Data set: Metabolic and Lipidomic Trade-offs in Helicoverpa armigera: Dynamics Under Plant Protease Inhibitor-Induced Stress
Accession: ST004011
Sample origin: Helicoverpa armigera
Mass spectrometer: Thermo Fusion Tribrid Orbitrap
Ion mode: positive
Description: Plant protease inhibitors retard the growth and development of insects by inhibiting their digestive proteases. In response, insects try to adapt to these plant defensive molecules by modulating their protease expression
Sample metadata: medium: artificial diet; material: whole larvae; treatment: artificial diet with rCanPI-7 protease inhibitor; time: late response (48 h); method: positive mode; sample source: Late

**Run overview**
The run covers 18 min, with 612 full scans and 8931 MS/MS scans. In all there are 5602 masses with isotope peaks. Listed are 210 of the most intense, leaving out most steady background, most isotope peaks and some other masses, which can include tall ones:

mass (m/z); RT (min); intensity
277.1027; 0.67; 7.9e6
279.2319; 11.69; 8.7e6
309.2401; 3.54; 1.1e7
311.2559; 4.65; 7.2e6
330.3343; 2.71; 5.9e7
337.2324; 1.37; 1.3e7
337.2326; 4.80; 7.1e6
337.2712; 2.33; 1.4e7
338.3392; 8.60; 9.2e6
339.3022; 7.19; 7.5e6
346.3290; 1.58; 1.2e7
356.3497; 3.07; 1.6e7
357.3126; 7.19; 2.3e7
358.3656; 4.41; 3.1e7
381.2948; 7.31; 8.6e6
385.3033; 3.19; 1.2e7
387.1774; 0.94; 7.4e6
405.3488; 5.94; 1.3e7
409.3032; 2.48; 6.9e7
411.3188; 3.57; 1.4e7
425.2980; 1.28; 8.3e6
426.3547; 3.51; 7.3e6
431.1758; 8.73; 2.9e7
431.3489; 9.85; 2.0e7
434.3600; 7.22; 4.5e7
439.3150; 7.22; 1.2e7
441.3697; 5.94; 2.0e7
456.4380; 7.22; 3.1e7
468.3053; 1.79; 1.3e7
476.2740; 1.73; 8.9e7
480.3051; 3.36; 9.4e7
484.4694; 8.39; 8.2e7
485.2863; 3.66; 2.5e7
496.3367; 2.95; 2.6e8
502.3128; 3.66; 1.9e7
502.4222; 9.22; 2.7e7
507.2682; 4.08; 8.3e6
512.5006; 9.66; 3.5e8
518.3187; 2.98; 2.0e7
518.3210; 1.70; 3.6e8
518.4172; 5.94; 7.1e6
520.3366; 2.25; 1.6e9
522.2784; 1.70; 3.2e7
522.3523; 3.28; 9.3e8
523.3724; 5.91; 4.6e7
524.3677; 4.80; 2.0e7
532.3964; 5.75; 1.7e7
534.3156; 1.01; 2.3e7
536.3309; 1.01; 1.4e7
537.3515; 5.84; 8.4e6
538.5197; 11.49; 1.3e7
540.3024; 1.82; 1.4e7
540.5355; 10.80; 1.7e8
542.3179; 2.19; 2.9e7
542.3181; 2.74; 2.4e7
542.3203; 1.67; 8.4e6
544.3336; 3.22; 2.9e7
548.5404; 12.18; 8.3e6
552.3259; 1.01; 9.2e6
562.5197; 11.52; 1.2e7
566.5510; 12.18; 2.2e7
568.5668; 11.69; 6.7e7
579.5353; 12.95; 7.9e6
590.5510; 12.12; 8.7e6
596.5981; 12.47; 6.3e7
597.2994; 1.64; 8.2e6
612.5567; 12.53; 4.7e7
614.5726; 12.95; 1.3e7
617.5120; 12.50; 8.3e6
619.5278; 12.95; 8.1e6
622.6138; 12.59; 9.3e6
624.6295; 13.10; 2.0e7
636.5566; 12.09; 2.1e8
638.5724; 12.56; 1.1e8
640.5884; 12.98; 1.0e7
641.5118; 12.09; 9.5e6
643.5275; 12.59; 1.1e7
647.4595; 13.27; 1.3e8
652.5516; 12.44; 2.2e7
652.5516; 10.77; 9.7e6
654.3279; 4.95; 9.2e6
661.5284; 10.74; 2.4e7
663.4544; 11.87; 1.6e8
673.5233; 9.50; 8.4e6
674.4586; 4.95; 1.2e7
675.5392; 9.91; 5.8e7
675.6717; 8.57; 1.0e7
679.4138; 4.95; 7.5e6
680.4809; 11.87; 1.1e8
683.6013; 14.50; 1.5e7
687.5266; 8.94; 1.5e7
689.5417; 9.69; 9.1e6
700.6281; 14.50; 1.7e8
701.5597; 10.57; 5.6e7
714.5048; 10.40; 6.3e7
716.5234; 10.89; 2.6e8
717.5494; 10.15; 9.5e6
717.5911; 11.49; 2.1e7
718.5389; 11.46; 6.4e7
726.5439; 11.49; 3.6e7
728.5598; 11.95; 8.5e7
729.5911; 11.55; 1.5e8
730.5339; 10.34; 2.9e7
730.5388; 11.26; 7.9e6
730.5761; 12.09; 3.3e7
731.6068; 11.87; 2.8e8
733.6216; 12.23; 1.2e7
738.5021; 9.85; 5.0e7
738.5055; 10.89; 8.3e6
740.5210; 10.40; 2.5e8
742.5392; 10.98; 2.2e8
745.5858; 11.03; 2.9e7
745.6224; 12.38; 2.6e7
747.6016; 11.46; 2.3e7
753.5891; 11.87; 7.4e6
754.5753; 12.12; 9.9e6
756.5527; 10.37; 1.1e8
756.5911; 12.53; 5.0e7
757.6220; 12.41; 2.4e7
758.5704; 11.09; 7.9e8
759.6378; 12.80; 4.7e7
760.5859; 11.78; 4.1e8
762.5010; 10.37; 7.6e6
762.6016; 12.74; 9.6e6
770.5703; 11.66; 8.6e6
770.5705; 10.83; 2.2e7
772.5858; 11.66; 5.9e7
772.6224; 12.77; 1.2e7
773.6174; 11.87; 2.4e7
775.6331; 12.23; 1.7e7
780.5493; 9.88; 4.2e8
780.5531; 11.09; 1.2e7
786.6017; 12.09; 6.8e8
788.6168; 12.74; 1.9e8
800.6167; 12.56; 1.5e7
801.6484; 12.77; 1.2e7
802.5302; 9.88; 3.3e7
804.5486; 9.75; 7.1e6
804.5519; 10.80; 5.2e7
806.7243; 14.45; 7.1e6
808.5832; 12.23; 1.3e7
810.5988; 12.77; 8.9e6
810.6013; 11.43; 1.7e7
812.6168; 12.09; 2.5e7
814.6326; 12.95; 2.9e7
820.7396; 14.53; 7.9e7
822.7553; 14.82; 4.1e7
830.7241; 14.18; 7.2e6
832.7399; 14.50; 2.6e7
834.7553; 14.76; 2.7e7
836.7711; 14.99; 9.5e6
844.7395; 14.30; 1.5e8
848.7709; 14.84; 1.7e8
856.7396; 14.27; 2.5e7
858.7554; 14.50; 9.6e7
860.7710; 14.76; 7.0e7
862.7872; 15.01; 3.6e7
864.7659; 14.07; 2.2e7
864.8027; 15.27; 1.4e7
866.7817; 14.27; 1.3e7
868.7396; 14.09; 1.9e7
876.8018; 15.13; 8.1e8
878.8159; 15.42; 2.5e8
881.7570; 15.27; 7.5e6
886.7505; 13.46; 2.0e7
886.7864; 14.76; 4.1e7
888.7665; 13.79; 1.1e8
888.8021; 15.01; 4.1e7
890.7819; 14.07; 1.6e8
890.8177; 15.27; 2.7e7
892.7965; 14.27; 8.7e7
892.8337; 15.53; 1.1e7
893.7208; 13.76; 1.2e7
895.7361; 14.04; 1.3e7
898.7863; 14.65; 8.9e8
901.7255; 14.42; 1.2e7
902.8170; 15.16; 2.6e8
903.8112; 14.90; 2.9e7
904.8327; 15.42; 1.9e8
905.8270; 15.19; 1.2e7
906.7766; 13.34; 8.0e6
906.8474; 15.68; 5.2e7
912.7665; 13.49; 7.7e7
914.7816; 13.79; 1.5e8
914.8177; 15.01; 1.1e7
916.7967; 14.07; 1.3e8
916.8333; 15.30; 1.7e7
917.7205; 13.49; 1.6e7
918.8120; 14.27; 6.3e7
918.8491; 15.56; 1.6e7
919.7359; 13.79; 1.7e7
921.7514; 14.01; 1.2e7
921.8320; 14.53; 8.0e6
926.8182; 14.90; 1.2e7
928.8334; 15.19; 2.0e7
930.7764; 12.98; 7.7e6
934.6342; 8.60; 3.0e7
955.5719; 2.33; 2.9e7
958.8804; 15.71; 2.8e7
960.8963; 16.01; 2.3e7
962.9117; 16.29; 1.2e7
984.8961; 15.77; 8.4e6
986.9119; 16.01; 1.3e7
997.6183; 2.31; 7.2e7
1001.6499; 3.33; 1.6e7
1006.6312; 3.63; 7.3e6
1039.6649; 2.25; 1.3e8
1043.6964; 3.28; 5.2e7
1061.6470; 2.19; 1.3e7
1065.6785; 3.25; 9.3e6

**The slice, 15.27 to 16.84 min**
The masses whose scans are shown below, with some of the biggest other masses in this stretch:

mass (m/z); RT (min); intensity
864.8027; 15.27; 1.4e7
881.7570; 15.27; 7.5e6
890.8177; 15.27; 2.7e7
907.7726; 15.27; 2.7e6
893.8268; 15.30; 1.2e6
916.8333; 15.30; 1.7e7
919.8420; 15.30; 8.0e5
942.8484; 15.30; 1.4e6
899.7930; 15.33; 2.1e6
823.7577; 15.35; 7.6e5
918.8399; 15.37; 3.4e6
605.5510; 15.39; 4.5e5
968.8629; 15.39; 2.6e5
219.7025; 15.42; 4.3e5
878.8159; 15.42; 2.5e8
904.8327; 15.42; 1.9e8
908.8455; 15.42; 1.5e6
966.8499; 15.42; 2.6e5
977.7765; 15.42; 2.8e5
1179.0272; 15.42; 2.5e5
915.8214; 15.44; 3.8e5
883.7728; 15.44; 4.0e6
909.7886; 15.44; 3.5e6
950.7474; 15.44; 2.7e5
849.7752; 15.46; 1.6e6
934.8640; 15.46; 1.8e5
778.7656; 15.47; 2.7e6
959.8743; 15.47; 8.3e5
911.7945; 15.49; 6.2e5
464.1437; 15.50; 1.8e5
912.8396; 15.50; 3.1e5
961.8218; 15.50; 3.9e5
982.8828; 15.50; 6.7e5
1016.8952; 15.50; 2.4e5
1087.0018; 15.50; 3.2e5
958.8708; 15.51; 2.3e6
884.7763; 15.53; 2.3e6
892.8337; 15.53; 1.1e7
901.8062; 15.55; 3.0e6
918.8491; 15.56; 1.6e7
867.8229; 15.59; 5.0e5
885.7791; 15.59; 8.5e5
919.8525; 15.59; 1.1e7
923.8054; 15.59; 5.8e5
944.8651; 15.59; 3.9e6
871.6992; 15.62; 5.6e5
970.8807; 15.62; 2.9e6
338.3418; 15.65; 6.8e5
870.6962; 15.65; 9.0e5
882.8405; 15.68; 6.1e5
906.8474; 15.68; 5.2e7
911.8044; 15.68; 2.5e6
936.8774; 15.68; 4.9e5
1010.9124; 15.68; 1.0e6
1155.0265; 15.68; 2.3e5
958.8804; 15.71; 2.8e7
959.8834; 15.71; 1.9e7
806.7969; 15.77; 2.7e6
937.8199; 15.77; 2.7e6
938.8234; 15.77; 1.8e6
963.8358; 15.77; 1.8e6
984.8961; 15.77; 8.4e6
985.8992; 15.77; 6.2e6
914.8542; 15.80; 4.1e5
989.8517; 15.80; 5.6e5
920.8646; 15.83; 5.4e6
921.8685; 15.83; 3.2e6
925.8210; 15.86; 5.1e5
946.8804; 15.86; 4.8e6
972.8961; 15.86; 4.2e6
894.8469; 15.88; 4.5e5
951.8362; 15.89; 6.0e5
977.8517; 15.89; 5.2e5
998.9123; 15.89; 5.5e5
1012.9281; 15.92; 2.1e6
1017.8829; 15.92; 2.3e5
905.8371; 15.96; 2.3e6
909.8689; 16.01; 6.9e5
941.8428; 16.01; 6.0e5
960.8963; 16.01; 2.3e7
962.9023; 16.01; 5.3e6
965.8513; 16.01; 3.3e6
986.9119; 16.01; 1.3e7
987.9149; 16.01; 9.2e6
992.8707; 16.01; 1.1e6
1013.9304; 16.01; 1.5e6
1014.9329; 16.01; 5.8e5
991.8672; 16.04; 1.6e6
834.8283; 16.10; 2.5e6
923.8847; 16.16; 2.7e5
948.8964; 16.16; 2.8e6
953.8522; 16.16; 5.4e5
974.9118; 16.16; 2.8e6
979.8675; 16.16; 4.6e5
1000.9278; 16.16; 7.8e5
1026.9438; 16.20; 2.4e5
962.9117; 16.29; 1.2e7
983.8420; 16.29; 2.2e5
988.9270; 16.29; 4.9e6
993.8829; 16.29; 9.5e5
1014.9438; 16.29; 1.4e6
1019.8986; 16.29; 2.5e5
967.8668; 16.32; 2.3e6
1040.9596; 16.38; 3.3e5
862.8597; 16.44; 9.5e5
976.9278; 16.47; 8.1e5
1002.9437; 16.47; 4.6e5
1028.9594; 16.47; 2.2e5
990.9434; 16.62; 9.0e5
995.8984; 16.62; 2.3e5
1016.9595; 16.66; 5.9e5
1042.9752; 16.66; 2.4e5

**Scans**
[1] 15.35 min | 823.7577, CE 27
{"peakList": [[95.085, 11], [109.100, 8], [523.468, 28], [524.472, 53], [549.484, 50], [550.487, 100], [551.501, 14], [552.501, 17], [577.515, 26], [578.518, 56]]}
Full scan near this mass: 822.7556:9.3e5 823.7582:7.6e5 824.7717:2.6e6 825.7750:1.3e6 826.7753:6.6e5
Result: Tentative composition C51H100NO6+.

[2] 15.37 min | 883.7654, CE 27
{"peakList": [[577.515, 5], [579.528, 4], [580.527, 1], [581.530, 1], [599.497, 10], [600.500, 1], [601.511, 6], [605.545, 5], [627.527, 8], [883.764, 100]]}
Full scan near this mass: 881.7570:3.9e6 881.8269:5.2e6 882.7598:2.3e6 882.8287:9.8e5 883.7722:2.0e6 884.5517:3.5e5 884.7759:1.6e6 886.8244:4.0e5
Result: Tentative composition C55H102NaO6+.

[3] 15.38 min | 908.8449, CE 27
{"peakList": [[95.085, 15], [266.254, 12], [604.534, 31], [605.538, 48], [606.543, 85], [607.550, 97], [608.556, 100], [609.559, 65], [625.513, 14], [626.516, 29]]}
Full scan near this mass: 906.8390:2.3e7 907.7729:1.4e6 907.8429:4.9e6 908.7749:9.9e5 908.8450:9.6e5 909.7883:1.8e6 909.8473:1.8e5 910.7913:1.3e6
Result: Low-mass fragments fit 95.085 C7H11+. No confident formula. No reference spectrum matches. The spectrum may be mixed.

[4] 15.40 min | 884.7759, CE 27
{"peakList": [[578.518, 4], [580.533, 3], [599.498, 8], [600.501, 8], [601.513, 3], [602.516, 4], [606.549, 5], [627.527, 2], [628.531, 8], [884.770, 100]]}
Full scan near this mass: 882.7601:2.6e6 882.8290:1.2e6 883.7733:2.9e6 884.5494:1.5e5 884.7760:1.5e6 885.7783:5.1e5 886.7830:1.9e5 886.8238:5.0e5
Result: Ion formula C56H102NO6+; adduct and structure open. Confidence 0.98. Likely class: Glycerolipids. A better scan would help confirm this.
Assigned peaks:
599.498 C39H67O4+
600.501 C38H66NO4+
601.513 C39H69O4+
602.516 C38H68NO4+
627.527 C41H71O4+
628.531 C40H70NO4+
884.770 C56H102NO6+ precursor

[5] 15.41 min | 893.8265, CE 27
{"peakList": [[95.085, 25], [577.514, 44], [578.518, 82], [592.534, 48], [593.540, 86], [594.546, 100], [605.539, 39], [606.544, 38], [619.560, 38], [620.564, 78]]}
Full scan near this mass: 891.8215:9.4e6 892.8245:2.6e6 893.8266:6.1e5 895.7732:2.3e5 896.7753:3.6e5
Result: Ion formula C56H110NO6+; adduct and structure open. Confidence 0.91. Likely class: Glycerolipids. What was isolated is the M+1 isotope of that ion.

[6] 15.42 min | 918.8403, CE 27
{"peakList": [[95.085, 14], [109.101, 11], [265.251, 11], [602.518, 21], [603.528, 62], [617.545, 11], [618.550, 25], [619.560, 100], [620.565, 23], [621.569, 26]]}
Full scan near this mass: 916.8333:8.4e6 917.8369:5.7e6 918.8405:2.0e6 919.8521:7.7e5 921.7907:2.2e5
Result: Ion formula C58H110NO6+; adduct and structure open. Confidence 0.93. Likely class: Glycerolipids. What was isolated is the M+2 isotope of that ion.

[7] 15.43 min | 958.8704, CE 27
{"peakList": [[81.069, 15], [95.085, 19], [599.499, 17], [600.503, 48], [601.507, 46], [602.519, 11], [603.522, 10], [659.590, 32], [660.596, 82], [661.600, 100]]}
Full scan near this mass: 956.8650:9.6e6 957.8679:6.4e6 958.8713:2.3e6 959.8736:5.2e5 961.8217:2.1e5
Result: Ion formula C61H116NO6+; adduct and structure open. Confidence 0.94. Likely class: Glycerolipids. A better scan would help confirm this.
Assigned peaks:
81.069 C6H9+
95.085 C7H11+
659.590 C43H79O4+

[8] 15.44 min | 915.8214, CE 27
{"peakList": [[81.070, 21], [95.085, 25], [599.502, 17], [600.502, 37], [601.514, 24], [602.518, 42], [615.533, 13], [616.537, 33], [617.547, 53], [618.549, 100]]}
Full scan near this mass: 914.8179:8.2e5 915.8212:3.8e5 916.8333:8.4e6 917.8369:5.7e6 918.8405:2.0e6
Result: Tentative composition C58H108NO6+.

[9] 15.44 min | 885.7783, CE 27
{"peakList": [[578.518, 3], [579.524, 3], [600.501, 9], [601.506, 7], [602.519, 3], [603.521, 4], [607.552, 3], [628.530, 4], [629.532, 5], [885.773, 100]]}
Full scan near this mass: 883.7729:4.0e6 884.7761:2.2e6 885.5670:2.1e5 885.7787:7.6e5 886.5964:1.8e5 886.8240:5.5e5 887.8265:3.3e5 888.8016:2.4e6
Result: Tentative composition C56H102NO6+. Confidence 0.85. Likely class: Glycerolipids. What was isolated is the M+1 isotope of that ion.

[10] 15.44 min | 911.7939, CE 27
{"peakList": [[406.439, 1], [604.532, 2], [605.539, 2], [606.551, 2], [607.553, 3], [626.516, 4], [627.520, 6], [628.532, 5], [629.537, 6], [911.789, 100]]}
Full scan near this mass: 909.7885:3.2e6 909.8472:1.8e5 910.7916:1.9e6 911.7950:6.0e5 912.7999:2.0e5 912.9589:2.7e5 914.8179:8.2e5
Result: Tentative composition C57H106NaO6+. Confidence 0.87. Likely class: Glycerolipids. What was isolated is the M+2 isotope of that ion.

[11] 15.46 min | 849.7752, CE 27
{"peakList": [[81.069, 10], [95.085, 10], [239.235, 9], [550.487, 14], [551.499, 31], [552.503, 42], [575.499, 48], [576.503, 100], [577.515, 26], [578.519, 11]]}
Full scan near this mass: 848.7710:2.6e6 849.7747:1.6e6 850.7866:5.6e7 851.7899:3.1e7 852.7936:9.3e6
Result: Tentative composition C53H102NO6+.

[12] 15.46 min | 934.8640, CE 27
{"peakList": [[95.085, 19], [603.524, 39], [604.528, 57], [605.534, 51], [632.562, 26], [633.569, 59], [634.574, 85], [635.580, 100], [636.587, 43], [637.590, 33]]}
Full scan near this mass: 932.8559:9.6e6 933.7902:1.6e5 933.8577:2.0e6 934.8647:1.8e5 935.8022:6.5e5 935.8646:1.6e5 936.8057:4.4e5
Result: Tentative composition C59H114NO6+. Confidence 0.90. Likely class: Glycerolipids. What was isolated is the M+2 isotope of that ion.

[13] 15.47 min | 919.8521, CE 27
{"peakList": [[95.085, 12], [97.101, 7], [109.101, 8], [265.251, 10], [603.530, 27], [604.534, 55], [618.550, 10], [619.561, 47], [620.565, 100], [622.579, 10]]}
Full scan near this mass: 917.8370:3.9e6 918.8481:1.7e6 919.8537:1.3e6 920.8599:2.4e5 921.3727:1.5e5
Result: Tentative composition C58H112NO6+.

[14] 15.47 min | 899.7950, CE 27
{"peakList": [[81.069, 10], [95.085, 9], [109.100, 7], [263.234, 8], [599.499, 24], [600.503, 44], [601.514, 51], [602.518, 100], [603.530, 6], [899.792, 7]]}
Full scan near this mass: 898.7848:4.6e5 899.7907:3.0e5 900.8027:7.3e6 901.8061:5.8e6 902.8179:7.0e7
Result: Tentative composition C57H104NO6+.

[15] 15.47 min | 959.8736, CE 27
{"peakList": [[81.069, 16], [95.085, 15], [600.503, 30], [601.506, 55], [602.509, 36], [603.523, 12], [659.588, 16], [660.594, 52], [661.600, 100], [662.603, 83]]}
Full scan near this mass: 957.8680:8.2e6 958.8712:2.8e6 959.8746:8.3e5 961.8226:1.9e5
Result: Tentative composition C61H116NO6+. Confidence 0.84. Likely class: Glycerolipids. What was isolated is the M+1 isotope of that ion.

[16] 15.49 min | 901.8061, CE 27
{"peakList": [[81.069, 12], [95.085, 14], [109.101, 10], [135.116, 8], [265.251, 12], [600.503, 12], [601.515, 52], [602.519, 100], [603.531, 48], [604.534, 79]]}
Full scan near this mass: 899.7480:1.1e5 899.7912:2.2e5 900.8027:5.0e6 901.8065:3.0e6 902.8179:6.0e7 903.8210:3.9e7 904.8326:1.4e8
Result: Low-mass fragments fit 109.101 C8H13+, 95.085 C7H11+, 81.069 C6H9+. No confident formula. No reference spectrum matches.

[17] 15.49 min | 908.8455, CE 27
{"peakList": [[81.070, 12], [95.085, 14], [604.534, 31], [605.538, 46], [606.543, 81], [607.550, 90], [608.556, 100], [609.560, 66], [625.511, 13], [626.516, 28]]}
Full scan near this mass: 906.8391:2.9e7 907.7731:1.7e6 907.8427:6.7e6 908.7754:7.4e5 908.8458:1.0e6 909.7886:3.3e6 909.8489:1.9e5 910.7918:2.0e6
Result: Low-mass fragments fit 95.085 C7H11+, 81.070 C6H9+. No confident formula. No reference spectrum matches.

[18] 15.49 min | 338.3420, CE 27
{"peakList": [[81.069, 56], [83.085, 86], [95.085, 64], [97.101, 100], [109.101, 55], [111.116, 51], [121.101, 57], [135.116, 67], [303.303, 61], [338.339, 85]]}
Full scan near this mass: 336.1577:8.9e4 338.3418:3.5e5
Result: Ion C22H44NO+, likely [M+H]+ of C22H43NO; structure open. Confidence 0.96. Likely class: Fatty Acyls.
Assigned peaks:
81.069 C6H9+
83.085 C6H11+
95.085 C7H11+
97.101 C7H13+
109.101 C8H13+
111.116 C8H15+
121.101 C9H13+
135.116 C10H15+
303.303 C22H39+ (loss of H2O + NH3)
338.339 C22H44NO+ precursor

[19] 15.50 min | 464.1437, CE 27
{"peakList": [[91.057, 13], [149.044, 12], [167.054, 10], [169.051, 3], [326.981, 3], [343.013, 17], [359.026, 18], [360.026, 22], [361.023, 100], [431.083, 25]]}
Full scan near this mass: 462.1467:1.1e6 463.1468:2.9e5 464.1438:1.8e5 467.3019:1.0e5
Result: Candidate ion formulas, none certain: C25H26N3O2S2+ 0.09. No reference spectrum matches.

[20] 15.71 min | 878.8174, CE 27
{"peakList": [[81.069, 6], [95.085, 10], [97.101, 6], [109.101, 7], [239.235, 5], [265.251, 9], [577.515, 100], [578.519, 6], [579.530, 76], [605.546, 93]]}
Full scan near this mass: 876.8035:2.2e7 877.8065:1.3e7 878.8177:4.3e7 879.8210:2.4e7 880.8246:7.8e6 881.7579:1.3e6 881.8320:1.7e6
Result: Lipid: TG 52:1 (C55H104O6, [M+NH4]+). Only the total of carbons and double bonds is known.
Assigned peaks:
81.069 C6H9+
95.085 C7H11+
97.101 C7H13+
109.101 C8H13+
239.235 C16H31O+
265.251 C18H33O+
577.515 C37H69O4+
579.530 C37H71O4+
605.546 C39H73O4+

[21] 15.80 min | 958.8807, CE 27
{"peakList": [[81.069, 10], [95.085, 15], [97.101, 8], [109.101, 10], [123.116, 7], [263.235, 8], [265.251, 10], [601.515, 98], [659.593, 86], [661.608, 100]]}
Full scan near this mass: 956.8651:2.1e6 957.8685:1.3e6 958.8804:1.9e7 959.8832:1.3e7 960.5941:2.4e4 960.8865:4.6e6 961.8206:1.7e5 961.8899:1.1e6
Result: triacylglycerol; TG 58:3; C61H112O6; [M+NH4]+.
Assigned peaks:
81.069 C6H9+
95.085 C7H11+
97.101 C7H13+
109.101 C8H13+
123.116 C9H15+
263.235 C18H31O+
265.251 C18H33O+
601.515 C39H69O4+
659.593 C43H79O4+
661.608 C43H81O4+

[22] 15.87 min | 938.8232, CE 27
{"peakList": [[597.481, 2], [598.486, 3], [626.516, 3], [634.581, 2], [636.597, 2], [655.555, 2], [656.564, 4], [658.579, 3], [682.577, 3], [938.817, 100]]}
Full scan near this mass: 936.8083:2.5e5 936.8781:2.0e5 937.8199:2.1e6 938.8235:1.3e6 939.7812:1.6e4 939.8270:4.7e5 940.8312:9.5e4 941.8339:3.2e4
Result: Tentative composition C58H109NNaO6+. This ion alone may not settle the call. Confidence 0.73.
Assigned peaks:
597.481 C37H66NaO4+
634.581 C42H77NNaO+
636.597 C42H79NNaO+
655.555 C41H76NaO4+
656.564 C42H74NO4+
658.579 C42H76NO4+
682.577 C42H77NNaO4+
938.817 C58H109NNaO6+ precursor

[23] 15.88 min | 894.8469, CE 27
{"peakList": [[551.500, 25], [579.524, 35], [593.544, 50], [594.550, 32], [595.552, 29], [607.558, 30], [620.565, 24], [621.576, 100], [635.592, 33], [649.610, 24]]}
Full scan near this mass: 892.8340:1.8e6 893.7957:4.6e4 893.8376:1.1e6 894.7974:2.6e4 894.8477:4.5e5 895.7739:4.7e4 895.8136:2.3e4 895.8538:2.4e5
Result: Tentative composition C56H110NO6+. Confidence 0.87. Likely class: Glycerolipids. What was isolated is the M+2 isotope of that ion.

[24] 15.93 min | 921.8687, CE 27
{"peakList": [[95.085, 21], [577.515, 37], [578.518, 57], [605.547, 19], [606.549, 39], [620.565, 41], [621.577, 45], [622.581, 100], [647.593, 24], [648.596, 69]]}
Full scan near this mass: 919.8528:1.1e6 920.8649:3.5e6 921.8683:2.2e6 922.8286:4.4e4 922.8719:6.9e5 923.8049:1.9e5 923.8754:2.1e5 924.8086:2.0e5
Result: Tentative composition C57H113N2O6+. This ion alone may not settle the call. Confidence 0.85.
Assigned peaks:
95.085 C7H11+
621.577 C40H77O4+

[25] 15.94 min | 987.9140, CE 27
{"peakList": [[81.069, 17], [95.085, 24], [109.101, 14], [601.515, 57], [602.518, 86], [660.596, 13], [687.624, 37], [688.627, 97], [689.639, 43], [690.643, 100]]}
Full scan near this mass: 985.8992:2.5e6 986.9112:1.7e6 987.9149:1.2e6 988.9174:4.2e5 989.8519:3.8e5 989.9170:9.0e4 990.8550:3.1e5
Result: Tentative composition C62H119N2O6+. This ion alone may not settle the call. Confidence 0.86.
Assigned peaks:
81.069 C6H9+
95.085 C7H11+
109.101 C8H13+

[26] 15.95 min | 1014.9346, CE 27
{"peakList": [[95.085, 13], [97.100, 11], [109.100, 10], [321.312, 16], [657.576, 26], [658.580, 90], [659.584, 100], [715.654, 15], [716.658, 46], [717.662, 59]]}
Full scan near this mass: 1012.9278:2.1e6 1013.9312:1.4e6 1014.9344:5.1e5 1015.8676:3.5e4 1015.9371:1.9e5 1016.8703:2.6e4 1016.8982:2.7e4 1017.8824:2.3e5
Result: Ion formula C65H122NO6+; adduct and structure open. Confidence 0.93. Likely class: Glycerolipids. What was isolated is the M+2 isotope of that ion.

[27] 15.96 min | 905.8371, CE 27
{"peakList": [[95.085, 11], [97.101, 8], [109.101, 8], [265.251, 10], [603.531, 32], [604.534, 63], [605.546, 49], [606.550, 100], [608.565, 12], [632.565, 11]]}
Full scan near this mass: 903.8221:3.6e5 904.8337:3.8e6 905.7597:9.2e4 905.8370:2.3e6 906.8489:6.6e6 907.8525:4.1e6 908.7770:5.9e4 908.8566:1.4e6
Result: Tentative composition C57H110NO6+.

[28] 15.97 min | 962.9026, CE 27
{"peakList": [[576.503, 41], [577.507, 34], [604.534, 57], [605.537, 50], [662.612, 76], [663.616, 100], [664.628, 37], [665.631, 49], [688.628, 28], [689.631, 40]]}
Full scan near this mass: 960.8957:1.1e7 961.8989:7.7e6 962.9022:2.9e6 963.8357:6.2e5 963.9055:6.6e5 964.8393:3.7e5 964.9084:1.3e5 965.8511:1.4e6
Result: Ion formula C61H118NO6+; adduct and structure open. Confidence 0.95. Likely class: Glycerolipids. What was isolated is the M+2 isotope of that ion.

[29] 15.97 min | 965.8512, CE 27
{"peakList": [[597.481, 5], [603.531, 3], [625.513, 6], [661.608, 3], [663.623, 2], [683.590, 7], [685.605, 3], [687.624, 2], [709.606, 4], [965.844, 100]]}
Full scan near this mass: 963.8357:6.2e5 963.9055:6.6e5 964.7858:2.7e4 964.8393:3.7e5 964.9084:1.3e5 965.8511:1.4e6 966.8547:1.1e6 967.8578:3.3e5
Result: Tentative composition C61H114NaO6+.
Assigned peaks:
597.481 C37H66NaO4+
625.513 C39H70NaO4+
709.606 C45H82NaO4+
965.844 C61H114NaO6+ precursor

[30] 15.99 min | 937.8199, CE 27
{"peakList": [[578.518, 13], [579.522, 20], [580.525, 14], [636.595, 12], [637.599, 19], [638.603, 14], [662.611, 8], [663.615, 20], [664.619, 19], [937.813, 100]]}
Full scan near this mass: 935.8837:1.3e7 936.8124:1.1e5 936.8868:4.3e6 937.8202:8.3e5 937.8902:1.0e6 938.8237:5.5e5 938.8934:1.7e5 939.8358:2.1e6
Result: Tentative composition C59H110NaO6+. The spectrum may be mixed.

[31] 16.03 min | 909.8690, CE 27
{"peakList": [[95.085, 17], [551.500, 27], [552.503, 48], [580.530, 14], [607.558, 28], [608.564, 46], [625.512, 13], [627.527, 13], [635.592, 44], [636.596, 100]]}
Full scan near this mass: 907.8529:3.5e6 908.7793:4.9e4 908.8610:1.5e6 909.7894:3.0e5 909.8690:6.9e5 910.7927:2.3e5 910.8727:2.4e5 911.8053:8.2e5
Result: Low-mass fragments fit 95.085 C7H11+. No confident formula. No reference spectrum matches.

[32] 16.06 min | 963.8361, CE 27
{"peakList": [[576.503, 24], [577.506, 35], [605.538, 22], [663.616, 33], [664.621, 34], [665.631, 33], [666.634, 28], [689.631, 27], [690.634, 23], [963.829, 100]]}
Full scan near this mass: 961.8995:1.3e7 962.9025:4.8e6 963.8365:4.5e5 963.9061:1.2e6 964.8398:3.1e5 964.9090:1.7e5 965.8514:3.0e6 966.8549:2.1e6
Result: This mass peaks at the same time as that of scan 21, and the two masses fit one molecule, C61H112O6, as [M+NH4]+ there and [M+Na]+ here. The ion is then C61H112NaO6+.
Assigned peaks:
663.616 C41H84NaO4+
963.829 C61H112NaO6+ precursor

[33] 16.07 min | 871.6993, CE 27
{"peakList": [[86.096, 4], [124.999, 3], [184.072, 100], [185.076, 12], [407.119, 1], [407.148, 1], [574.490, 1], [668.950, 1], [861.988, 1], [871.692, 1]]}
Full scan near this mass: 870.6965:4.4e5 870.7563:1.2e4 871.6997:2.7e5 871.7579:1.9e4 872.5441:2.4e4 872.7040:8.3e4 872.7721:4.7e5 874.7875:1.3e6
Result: Lipid PC 42:2 (C50H96NO8P, [M+H]+); chains and positions are not fixed. What was isolated is the M+1 isotope of that ion. Confidence 0.92.

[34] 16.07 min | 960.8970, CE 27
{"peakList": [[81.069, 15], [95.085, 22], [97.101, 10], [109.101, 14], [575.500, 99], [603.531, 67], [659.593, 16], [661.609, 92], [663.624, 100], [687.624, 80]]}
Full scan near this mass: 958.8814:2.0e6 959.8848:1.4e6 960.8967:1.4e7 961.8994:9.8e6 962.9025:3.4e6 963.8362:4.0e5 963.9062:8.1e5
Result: Level 3: TG 58:2 | C61H114O6 | [M+NH4]+. Sum composition; the individual chains are not resolved.
Assigned peaks:
81.069 C6H9+
95.085 C7H11+
97.101 C7H13+
109.101 C8H13+
575.500 C37H67O4+
603.531 C39H71O4+
659.593 C43H79O4+
661.609 C43H81O4+
663.624 C43H83O4+
687.624 C45H83O4+

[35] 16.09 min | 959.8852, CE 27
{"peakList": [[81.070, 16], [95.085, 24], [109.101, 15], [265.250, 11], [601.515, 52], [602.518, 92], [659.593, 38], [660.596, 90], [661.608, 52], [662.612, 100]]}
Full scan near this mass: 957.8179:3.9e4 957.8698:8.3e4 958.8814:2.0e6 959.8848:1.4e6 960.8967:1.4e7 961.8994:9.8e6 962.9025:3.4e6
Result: Low-mass fragments fit 95.085 C7H11+, 81.070 C6H9+. No confident formula. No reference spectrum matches.

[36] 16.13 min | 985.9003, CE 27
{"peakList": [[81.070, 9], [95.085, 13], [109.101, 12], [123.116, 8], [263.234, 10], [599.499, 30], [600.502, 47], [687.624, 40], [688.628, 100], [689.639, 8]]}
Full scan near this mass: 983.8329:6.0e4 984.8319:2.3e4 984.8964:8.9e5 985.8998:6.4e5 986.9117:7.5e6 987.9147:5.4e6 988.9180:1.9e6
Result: Low-mass fragments fit 95.085 C7H11+, 81.070 C6H9+. No confident formula. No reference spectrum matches.

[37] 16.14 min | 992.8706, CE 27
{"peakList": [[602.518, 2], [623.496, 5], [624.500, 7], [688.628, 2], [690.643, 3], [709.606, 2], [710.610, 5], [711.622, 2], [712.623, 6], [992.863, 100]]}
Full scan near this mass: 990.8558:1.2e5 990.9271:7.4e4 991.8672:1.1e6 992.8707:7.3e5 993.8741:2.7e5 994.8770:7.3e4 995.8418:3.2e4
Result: Tentative composition C63H116NaO6+.

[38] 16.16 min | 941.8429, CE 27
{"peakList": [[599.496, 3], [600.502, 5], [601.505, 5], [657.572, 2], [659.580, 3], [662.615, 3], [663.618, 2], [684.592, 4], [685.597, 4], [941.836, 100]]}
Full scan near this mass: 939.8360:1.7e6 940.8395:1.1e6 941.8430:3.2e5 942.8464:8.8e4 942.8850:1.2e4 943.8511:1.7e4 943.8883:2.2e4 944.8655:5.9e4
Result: Tentative composition C59H112NaO6+. What was isolated is the M+2 isotope of that ion.

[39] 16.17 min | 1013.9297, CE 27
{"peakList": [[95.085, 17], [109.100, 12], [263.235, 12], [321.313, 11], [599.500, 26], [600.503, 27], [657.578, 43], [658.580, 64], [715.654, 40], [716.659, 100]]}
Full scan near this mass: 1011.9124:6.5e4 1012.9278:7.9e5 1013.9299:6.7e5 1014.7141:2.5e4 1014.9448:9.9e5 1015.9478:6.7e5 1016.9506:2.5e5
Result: Tentative composition C65H122NO6+.

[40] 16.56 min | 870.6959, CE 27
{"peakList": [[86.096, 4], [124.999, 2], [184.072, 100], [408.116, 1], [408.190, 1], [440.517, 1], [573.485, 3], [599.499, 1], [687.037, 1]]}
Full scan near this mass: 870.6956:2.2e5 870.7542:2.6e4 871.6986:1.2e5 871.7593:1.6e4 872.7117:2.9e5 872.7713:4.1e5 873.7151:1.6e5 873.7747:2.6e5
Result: PC 42:2, C50H96NO8P, [M+H]+; phosphatidylcholine by its class-specific fragments. Sum composition; the individual chains are not resolved.
Assigned peaks:
184.072 C5H15NO4P+

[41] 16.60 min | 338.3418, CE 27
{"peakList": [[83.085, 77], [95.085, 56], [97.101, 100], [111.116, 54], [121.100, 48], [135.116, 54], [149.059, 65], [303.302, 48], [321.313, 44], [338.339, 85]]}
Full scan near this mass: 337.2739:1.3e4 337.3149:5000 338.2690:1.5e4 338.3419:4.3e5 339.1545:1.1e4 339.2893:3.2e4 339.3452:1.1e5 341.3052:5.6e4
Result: Ion formula C22H44NO+; adduct and structure open. Confidence 1.00. Likely class: Fatty Acyls. Possibly formed in the source.
Assigned peaks:
83.085 C6H11+
95.085 C7H11+
97.101 C7H13+
111.116 C8H15+
121.100 C9H13+
135.116 C10H15+
303.302 C22H39+ (loss of H2O + NH3)
321.313 C22H41O+ (loss of NH3)
338.339 C22H44NO+ precursor

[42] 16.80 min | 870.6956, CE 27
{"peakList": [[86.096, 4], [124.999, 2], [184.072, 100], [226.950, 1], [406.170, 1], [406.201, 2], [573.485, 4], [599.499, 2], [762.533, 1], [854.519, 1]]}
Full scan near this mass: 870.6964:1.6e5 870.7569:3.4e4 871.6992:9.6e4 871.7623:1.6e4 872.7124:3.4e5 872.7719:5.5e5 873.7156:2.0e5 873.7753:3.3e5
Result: phosphatidylcholine; PC 42:2; C50H96NO8P; [M+H]+.
Assigned peaks:
86.096 C5H12N+
184.072 C5H15NO4P+

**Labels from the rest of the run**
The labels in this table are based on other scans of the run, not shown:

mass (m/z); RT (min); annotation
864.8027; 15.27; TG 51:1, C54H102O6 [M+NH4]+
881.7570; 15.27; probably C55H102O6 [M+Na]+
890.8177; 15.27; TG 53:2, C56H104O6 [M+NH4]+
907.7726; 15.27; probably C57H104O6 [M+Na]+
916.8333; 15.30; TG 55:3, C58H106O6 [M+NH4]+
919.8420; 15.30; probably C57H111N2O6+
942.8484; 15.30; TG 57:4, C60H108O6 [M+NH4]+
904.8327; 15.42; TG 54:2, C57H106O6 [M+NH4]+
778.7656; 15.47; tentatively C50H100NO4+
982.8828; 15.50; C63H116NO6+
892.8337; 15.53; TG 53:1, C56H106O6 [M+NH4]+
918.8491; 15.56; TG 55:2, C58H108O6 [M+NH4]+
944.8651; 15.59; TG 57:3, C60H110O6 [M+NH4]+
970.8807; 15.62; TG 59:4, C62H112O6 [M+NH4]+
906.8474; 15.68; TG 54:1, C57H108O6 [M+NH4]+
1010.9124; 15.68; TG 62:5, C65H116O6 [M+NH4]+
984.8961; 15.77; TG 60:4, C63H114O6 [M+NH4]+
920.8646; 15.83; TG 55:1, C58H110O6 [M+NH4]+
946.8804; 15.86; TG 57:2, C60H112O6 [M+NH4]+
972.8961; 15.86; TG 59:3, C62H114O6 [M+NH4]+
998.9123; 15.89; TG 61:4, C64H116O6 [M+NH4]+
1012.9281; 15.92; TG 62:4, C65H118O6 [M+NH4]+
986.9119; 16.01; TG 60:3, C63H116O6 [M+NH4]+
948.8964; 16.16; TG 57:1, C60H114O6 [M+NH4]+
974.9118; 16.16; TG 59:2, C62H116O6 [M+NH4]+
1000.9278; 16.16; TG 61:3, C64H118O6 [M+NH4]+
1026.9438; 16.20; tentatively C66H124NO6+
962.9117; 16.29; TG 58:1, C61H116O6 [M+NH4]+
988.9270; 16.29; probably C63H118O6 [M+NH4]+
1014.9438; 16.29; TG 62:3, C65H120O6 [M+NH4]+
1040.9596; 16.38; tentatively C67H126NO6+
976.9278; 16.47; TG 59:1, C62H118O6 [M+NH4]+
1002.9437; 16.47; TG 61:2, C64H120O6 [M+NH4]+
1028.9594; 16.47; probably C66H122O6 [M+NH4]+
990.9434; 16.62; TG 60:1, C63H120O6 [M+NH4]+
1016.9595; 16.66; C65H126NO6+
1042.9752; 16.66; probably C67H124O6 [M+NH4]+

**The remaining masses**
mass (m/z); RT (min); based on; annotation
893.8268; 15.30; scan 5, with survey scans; probably an isotope peak of 890.8177
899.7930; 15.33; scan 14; perhaps an isotope peak of C57H104NO6+
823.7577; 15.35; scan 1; perhaps an isotope peak of C51H100NO6+
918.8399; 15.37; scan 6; perhaps an isotope peak of C58H110NO6+
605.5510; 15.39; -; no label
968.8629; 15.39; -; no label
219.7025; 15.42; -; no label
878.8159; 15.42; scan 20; TG 52:1, C55H104O6 [M+NH4]+
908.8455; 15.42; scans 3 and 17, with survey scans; probably an isotope peak of 904.8327
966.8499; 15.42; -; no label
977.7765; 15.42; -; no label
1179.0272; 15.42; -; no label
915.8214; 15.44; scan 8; perhaps an isotope peak of C58H108NO6+
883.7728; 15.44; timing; probably [M+Na]+ of the molecule that gives 878.8159 (TG 52:1)
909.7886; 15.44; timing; probably [M+Na]+ of the molecule that gives 904.8327 (TG 54:2)
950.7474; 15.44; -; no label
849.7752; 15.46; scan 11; perhaps an isotope peak of C53H102NO6+
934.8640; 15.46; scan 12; perhaps an isotope peak of C59H114NO6+
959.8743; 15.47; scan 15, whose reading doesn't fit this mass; no label
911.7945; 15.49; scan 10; perhaps an isotope peak of C57H106NaO6+
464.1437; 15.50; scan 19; no label
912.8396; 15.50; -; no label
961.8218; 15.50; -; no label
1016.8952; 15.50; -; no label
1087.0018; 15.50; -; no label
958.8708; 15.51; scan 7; probably C61H116NO6+
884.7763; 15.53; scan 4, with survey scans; probably an isotope peak of 883.7728, and not the ion that its scan alone suggests
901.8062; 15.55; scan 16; no label
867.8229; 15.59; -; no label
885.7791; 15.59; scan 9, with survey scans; probably an isotope peak of 883.7728
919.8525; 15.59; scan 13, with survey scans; probably an isotope peak of 918.8491
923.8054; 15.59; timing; probably [M+Na]+ of the molecule that gives 918.8491 (TG 55:2)
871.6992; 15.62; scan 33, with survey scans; probably an isotope peak of 870.6962
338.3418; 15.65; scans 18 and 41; probably C22H43NO [M+H]+
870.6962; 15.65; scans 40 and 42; PC 42:2, C50H96NO8P [M+H]+
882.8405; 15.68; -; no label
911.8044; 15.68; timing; probably [M+Na]+ of the molecule that gives 906.8474 (TG 54:1)
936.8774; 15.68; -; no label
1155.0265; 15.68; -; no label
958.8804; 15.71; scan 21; TG 58:3, C61H112O6 [M+NH4]+
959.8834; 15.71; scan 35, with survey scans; probably an isotope peak of 958.8804
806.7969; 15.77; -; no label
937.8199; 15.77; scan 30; tentatively C59H110NaO6+ (the spectrum may be mixed)
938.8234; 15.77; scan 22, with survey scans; probably an isotope peak of 937.8199, and not the ion that its scan alone suggests
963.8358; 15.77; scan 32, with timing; probably [M+Na]+ of the molecule that gives 958.8804 (TG 58:3)
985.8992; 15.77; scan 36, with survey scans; probably an isotope peak of 984.8961
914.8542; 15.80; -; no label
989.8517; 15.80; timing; probably [M+Na]+ of the molecule that gives 984.8961 (TG 60:4)
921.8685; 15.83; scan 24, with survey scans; probably an isotope peak of 920.8646, and not the ion that its scan alone suggests
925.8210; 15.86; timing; probably [M+Na]+ of the molecule that gives 920.8646 (TG 55:1)
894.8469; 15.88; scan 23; perhaps an isotope peak of C56H110NO6+
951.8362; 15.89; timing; probably [M+Na]+ of the molecule that gives 946.8804 (TG 57:2)
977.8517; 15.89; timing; probably [M+Na]+ of the molecule that gives 972.8961 (TG 59:3)
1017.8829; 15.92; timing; probably [M+Na]+ of the molecule that gives 1012.9281 (TG 62:4)
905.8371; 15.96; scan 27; perhaps an isotope peak of C57H110NO6+
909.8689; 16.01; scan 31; no label
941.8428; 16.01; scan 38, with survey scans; probably an isotope peak of 939.8356
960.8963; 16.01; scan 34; TG 58:2, C61H114O6 [M+NH4]+
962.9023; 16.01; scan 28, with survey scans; probably an isotope peak of 960.8963
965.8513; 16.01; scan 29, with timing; probably [M+Na]+ of the molecule that gives 960.8963 (TG 58:2)
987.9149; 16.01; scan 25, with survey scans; probably an isotope peak of 986.9119, and not the ion that its scan alone suggests
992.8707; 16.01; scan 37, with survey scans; probably an isotope peak of 991.8672
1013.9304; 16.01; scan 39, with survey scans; probably an isotope peak of 1012.9281
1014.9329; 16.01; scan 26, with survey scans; probably an isotope peak of 1012.9281
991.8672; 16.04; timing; probably [M+Na]+ of the molecule that gives 986.9119 (TG 60:3)
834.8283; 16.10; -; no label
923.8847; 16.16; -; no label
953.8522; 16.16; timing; probably [M+Na]+ of the molecule that gives 948.8964 (TG 57:1)
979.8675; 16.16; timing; probably [M+Na]+ of the molecule that gives 974.9118 (TG 59:2)
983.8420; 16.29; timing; probably [M+K]+ of the molecule that gives 962.9117 (TG 58:1)
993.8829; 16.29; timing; probably [M+Na]+ of the molecule that gives 988.9270 (C63H118O6)
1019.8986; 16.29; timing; probably [M+Na]+ of the molecule that gives 1014.9438 (TG 62:3)
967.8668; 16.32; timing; probably [M+Na]+ of the molecule that gives 962.9117 (TG 58:1)
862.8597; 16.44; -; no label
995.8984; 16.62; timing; probably [M+Na]+ of the molecule that gives 990.9434 (TG 60:1)

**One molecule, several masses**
- At 15.42 min, 2 masses probably come from one molecule, TG 52:1 (C55H104O6): 878.8159 [M+NH4]+ and 883.7728 [M+Na]+.
- At 15.42 min, 2 masses probably come from one molecule, TG 54:2 (C57H106O6): 904.8327 [M+NH4]+ and 909.7886 [M+Na]+.
- At 15.56 min, 2 masses probably come from one molecule, TG 55:2 (C58H108O6): 918.8491 [M+NH4]+ and 923.8054 [M+Na]+.
- At 15.68 min, 2 masses probably come from one molecule, TG 54:1 (C57H108O6): 906.8474 [M+NH4]+ and 911.8044 [M+Na]+.
- At 15.71 min, 2 masses probably come from one molecule, TG 58:3 (C61H112O6): 958.8804 [M+NH4]+ and 963.8358 [M+Na]+.
- At 15.77 min, 2 masses probably come from one molecule, TG 60:4 (C63H114O6): 984.8961 [M+NH4]+ and 989.8517 [M+Na]+.
- At 15.83 min, 2 masses probably come from one molecule, TG 55:1 (C58H110O6): 920.8646 [M+NH4]+ and 925.8210 [M+Na]+.
- At 15.86 min, 2 masses probably come from one molecule, TG 57:2 (C60H112O6): 946.8804 [M+NH4]+ and 951.8362 [M+Na]+.
- At 15.86 min, 2 masses probably come from one molecule, TG 59:3 (C62H114O6): 972.8961 [M+NH4]+ and 977.8517 [M+Na]+.
- At 15.92 min, 2 masses probably come from one molecule, TG 62:4 (C65H118O6): 1012.9281 [M+NH4]+ and 1017.8829 [M+Na]+.
- At 16.01 min, 2 masses probably come from one molecule, TG 58:2 (C61H114O6): 960.8963 [M+NH4]+ and 965.8513 [M+Na]+.
- At 16.01 min, 2 masses probably come from one molecule, TG 60:3 (C63H116O6): 986.9119 [M+NH4]+ and 991.8672 [M+Na]+.
- At 16.16 min, 2 masses probably come from one molecule, TG 59:2 (C62H116O6): 974.9118 [M+NH4]+ and 979.8675 [M+Na]+.
- At 16.16 min, 2 masses probably come from one molecule, TG 57:1 (C60H114O6): 948.8964 [M+NH4]+ and 953.8522 [M+Na]+.
- At 16.29 min, 3 masses probably come from one molecule, TG 58:1 (C61H116O6): 962.9117 [M+NH4]+, 967.8668 [M+Na]+ and 983.8420 [M+K]+.
- At 16.29 min, 2 masses probably come from one molecule, TG 62:3 (C65H120O6): 1014.9438 [M+NH4]+ and 1019.8986 [M+Na]+.
- At 16.29 min, 2 masses probably come from one molecule, C63H118O6: 988.9270 [M+NH4]+ and 993.8829 [M+Na]+.
- At 16.62 min, 2 masses probably come from one molecule, TG 60:1 (C63H120O6): 990.9434 [M+NH4]+ and 995.8984 [M+Na]+.